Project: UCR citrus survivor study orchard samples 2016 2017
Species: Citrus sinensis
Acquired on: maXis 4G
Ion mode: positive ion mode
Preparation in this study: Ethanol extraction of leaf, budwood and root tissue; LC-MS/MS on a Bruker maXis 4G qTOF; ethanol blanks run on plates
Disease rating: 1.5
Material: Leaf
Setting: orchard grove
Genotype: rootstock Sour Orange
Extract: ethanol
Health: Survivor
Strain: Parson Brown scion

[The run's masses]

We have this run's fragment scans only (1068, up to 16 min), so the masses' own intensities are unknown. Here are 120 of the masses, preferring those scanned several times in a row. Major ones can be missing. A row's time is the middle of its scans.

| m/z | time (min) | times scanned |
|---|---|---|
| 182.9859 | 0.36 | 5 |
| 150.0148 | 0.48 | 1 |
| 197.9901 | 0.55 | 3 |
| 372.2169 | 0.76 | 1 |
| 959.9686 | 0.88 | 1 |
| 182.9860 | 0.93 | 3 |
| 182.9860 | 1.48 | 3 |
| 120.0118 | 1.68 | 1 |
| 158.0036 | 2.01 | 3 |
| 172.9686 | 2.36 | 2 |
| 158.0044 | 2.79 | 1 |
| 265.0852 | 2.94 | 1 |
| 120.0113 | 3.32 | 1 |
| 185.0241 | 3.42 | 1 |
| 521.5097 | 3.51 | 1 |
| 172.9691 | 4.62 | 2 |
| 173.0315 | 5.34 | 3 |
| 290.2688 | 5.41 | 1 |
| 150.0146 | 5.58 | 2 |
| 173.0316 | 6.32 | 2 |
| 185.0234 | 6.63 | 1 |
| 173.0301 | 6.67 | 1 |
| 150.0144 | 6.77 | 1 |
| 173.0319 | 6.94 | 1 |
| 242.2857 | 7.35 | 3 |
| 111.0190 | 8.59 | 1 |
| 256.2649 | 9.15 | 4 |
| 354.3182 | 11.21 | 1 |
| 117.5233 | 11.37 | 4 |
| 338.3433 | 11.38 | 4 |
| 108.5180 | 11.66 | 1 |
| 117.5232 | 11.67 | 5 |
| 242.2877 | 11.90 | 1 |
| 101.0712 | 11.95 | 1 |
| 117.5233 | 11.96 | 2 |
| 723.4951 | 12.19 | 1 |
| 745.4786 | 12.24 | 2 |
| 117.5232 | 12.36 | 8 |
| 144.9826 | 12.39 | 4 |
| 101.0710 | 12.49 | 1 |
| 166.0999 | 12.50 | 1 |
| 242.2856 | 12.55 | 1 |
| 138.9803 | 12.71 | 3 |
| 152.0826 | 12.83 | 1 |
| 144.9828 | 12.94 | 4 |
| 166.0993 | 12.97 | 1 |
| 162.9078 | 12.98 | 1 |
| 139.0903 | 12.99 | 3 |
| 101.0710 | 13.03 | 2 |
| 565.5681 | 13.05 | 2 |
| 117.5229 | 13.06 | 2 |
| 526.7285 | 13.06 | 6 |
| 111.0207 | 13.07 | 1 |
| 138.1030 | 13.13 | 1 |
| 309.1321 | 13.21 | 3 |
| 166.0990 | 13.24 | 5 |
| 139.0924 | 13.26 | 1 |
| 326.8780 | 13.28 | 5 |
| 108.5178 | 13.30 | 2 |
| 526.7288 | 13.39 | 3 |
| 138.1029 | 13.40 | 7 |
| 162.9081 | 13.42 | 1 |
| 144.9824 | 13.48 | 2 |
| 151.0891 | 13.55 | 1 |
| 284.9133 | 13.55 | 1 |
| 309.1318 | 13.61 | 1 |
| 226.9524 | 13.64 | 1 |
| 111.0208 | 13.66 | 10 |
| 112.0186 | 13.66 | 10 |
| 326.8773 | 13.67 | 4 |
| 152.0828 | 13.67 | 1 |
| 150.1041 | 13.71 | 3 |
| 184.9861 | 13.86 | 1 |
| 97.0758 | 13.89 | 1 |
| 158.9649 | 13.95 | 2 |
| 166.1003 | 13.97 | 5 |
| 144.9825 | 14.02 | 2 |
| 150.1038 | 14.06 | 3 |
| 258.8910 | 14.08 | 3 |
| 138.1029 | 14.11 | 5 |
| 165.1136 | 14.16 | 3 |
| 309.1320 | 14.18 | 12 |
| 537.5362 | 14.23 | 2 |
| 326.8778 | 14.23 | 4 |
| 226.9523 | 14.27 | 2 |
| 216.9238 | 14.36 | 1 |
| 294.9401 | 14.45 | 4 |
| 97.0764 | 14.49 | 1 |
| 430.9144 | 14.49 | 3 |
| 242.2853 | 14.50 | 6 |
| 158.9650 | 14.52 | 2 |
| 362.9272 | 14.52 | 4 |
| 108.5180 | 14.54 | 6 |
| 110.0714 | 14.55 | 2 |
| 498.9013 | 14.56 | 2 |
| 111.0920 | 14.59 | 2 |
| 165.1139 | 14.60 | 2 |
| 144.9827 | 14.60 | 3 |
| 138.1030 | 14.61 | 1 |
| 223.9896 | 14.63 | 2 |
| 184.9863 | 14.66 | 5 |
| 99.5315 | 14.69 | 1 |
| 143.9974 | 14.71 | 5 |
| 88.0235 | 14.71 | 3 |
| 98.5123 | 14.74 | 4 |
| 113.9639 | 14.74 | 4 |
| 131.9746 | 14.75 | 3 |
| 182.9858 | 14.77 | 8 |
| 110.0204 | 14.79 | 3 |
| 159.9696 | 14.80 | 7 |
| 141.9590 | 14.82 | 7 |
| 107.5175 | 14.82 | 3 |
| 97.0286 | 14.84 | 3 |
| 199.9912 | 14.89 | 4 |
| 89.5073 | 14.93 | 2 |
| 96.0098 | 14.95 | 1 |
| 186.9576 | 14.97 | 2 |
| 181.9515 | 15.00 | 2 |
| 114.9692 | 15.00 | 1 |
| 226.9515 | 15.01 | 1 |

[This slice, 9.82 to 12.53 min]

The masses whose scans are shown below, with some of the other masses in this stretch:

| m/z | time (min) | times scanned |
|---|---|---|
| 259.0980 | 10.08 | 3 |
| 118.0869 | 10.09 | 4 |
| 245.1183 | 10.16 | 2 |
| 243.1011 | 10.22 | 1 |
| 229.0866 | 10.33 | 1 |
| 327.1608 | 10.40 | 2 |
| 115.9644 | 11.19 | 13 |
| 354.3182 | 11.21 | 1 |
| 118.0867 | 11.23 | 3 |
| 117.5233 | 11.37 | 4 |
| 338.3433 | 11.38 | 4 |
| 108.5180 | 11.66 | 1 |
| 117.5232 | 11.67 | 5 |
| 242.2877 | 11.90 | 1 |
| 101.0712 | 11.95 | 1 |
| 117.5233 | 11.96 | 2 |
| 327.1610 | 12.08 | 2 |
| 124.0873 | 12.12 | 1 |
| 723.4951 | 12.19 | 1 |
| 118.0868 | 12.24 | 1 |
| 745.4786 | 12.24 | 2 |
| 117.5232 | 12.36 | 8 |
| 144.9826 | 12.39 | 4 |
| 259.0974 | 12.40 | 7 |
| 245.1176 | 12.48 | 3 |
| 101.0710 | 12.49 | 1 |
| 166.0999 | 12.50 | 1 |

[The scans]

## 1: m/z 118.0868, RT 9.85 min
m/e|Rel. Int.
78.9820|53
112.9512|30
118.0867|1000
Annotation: Tentative composition C5H12NO2+. A better scan would help confirm this.

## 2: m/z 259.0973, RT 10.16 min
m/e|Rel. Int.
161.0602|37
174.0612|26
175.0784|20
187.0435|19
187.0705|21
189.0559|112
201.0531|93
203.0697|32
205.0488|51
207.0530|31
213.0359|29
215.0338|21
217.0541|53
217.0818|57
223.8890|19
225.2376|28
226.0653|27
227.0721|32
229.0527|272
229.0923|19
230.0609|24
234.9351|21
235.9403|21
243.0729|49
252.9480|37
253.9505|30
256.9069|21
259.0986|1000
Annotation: Tentative composition C15H15O4+.

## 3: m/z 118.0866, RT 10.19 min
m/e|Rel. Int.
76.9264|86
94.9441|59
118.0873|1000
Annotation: Ion formula C5H12NO2+; adduct and structure open. A better scan would help confirm this.

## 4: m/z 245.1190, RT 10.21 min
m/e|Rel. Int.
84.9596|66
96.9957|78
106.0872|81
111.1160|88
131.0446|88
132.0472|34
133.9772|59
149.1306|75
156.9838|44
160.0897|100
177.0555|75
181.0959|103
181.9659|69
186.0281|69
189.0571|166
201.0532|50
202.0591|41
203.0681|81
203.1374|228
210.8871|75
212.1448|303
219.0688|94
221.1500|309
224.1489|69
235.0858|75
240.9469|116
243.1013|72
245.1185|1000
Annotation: Ion formula C15H17O3+; adduct and structure open. A better scan would help confirm this. Much of the strong signal is not assigned to this ion.

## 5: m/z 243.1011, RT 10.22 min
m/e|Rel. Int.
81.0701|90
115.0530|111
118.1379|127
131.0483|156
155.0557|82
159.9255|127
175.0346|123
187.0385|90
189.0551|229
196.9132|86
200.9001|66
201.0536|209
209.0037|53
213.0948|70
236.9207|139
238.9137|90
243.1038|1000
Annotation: Precursor loses C3H6 to 201.0536, C4H8 to 187.0385. Candidate ion formulas, none certain: C15H15O3+, score 0.64. Under C15H15O3+: assigned ions: 201.0536 C12H9O3+, 189.0551 C11H9O3+, 187.0385 C11H7O3+, 131.0483 C9H7O+, 115.0530 C9H7+, 81.0701 C6H9+. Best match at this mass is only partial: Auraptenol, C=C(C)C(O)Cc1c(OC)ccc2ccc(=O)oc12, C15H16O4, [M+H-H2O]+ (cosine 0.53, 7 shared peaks).

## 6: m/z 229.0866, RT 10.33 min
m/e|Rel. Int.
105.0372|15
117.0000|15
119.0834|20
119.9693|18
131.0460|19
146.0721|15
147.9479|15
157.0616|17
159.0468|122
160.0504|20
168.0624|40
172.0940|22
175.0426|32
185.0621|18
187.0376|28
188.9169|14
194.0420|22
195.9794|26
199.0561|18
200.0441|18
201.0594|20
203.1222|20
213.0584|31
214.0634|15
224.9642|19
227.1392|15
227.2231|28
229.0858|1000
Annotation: Ion formula C14H13O3+; adduct and structure open. A better scan would help confirm this.

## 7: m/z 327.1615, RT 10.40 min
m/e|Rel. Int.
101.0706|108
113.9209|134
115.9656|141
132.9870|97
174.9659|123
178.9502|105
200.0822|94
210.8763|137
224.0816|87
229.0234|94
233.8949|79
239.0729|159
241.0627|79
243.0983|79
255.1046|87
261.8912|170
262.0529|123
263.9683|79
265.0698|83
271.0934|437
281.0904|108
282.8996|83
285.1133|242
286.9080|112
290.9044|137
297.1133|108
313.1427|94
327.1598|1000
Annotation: Ion formula C20H23O4+; adduct and structure open. A better scan would help confirm this. Much of the strong signal is not assigned to this ion.

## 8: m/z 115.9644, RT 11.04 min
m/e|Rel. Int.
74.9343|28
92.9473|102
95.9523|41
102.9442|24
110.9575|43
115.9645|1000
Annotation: Likely inorganic or metal-containing ion.

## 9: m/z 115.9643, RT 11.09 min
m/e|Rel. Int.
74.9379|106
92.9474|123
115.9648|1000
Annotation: Likely inorganic or metal-containing ion. A better scan would help confirm this.

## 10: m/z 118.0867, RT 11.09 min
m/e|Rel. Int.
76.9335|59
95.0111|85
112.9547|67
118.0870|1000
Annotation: Tentative composition C5H12NO2+.

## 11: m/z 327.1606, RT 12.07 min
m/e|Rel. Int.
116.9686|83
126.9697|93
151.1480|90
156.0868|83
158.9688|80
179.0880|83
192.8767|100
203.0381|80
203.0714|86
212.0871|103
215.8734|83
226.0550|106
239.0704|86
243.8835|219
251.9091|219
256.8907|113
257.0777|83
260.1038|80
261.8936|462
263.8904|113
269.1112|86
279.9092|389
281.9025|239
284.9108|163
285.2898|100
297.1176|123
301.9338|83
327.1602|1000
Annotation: Tentative composition C20H23O4+. A better scan would help confirm this. Much of the strong signal is not assigned to this ion.

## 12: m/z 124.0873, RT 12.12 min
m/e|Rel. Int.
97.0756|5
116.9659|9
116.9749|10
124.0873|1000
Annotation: Tentative composition C6H10N3+. A better scan would help confirm this.

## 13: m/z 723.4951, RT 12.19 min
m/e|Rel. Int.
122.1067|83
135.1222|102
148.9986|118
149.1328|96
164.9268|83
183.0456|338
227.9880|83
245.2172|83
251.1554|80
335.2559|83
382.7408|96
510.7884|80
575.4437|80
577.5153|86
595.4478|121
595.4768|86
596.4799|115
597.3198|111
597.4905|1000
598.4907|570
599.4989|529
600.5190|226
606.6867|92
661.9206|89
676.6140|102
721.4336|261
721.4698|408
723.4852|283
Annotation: Tentative composition C41H72O8P+.
Structure candidates for C41H71O8P [M+H]+, most likely first:
- CCC=CCC=CCC=CCC=CCCCCC(=O)OC(COC(=O)CCCCCCCC=CCCCCCCCC)COP(=O)(O)OCC: 6%
- CCC=CCC=CCC=CCCCCCC(=O)OC(COC(=O)CCCCCCCCCC=CCC=CCCCCC)COP(=O)(O)OCC: 6%
- CCC=CCC=CCC=CCC=CCCCCCCC(=O)OC(COC(=O)CCCCCCCC=CCCCCCC)COP(=O)(O)OCC: 6%
- CCC=CCC=CCC=CCC=CCCCCCCCCC(=O)OC(COC(=O)CCCCCCCC=CCCCC)COP(=O)(O)OCC: 6%
- CCC=CCC=CCC=CCCCCCCCCCC(=O)OC(COC(=O)CCCCCCCC=CCC=CCCC)COP(=O)(O)OCC: 6%
- none of these: 70%
Peak formulas, by exact mass:
- 148.9986 C4H6O4P+
- 149.1328 C11H17+
- 335.2559 C21H35O3+
- 577.5153 C37H69O4+
- 595.4478 C35H64O5P+
- 597.4905 C39H65O4+

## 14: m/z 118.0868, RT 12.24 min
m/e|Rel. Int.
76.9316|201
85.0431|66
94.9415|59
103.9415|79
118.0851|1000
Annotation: Tentative composition C5H12NO2+. A better scan would help confirm this.

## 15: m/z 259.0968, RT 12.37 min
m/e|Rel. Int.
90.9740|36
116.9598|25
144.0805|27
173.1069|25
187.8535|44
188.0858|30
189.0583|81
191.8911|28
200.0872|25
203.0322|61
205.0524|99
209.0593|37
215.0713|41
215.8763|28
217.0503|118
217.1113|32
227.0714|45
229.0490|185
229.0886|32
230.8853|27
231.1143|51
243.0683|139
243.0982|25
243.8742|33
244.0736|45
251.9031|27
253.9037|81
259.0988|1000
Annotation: Precursor loses CH4O to 227.0714, C3H6 to 217.0503. No confident formula. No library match.

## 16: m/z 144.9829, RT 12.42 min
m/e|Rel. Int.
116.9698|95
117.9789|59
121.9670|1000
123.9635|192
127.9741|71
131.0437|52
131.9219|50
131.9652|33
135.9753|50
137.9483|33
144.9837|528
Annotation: Likely inorganic or metal-containing ion.

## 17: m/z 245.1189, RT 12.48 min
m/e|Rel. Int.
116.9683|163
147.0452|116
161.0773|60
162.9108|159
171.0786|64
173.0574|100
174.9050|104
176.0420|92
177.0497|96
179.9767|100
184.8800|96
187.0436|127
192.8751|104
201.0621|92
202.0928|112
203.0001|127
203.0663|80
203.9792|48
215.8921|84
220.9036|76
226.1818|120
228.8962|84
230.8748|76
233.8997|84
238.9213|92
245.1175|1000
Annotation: Tentative composition C15H17O3+. A better scan would help confirm this.

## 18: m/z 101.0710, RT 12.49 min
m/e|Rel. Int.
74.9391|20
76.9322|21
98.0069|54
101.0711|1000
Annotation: Tentative composition C4H9N2O+.

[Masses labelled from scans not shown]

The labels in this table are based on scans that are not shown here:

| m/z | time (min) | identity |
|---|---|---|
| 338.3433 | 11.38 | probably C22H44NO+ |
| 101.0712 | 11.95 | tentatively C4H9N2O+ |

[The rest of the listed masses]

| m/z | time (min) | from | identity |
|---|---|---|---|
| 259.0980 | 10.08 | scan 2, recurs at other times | tentatively C15H15O4+ (perhaps background, or a peak's tail) |
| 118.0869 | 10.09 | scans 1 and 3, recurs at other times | tentatively C5H12NO2+ (perhaps background, or a peak's tail) |
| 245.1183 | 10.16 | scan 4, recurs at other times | probably C15H17O3+ (the spectrum may be mixed) (perhaps background, or a peak's tail) |
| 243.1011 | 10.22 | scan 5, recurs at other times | unassigned (perhaps background, or a peak's tail) |
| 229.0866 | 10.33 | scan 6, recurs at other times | probably C14H13O3+ (perhaps background, or a peak's tail) |
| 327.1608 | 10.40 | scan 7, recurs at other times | probably C20H23O4+ (the spectrum may be mixed) (perhaps background, or a peak's tail) |
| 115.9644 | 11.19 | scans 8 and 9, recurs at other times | probably an inorganic or metal-containing ion (perhaps background, or a peak's tail) |
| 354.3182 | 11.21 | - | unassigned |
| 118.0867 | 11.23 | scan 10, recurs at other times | tentatively C5H12NO2+ (perhaps background, or a peak's tail) |
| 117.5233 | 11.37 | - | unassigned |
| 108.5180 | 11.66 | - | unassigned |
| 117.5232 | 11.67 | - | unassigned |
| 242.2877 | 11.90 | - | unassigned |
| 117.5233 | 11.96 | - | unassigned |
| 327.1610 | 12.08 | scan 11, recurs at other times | tentatively C20H23O4+ (the spectrum may be mixed) (perhaps background, or a peak's tail) |
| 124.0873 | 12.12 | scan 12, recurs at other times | tentatively C6H10N3+ (perhaps background, or a peak's tail) |
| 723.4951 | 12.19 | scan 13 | tentatively C41H72O8P+ |
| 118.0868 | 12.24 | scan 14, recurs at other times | tentatively C5H12NO2+ (perhaps background, or a peak's tail) |
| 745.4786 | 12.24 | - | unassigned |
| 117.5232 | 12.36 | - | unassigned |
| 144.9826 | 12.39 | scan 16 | probably an inorganic or metal-containing ion |
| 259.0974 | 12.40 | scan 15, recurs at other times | unassigned (perhaps background, or a peak's tail) |
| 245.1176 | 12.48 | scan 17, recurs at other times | tentatively C15H17O3+ (perhaps background, or a peak's tail) |
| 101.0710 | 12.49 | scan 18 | tentatively C4H9N2O+ |
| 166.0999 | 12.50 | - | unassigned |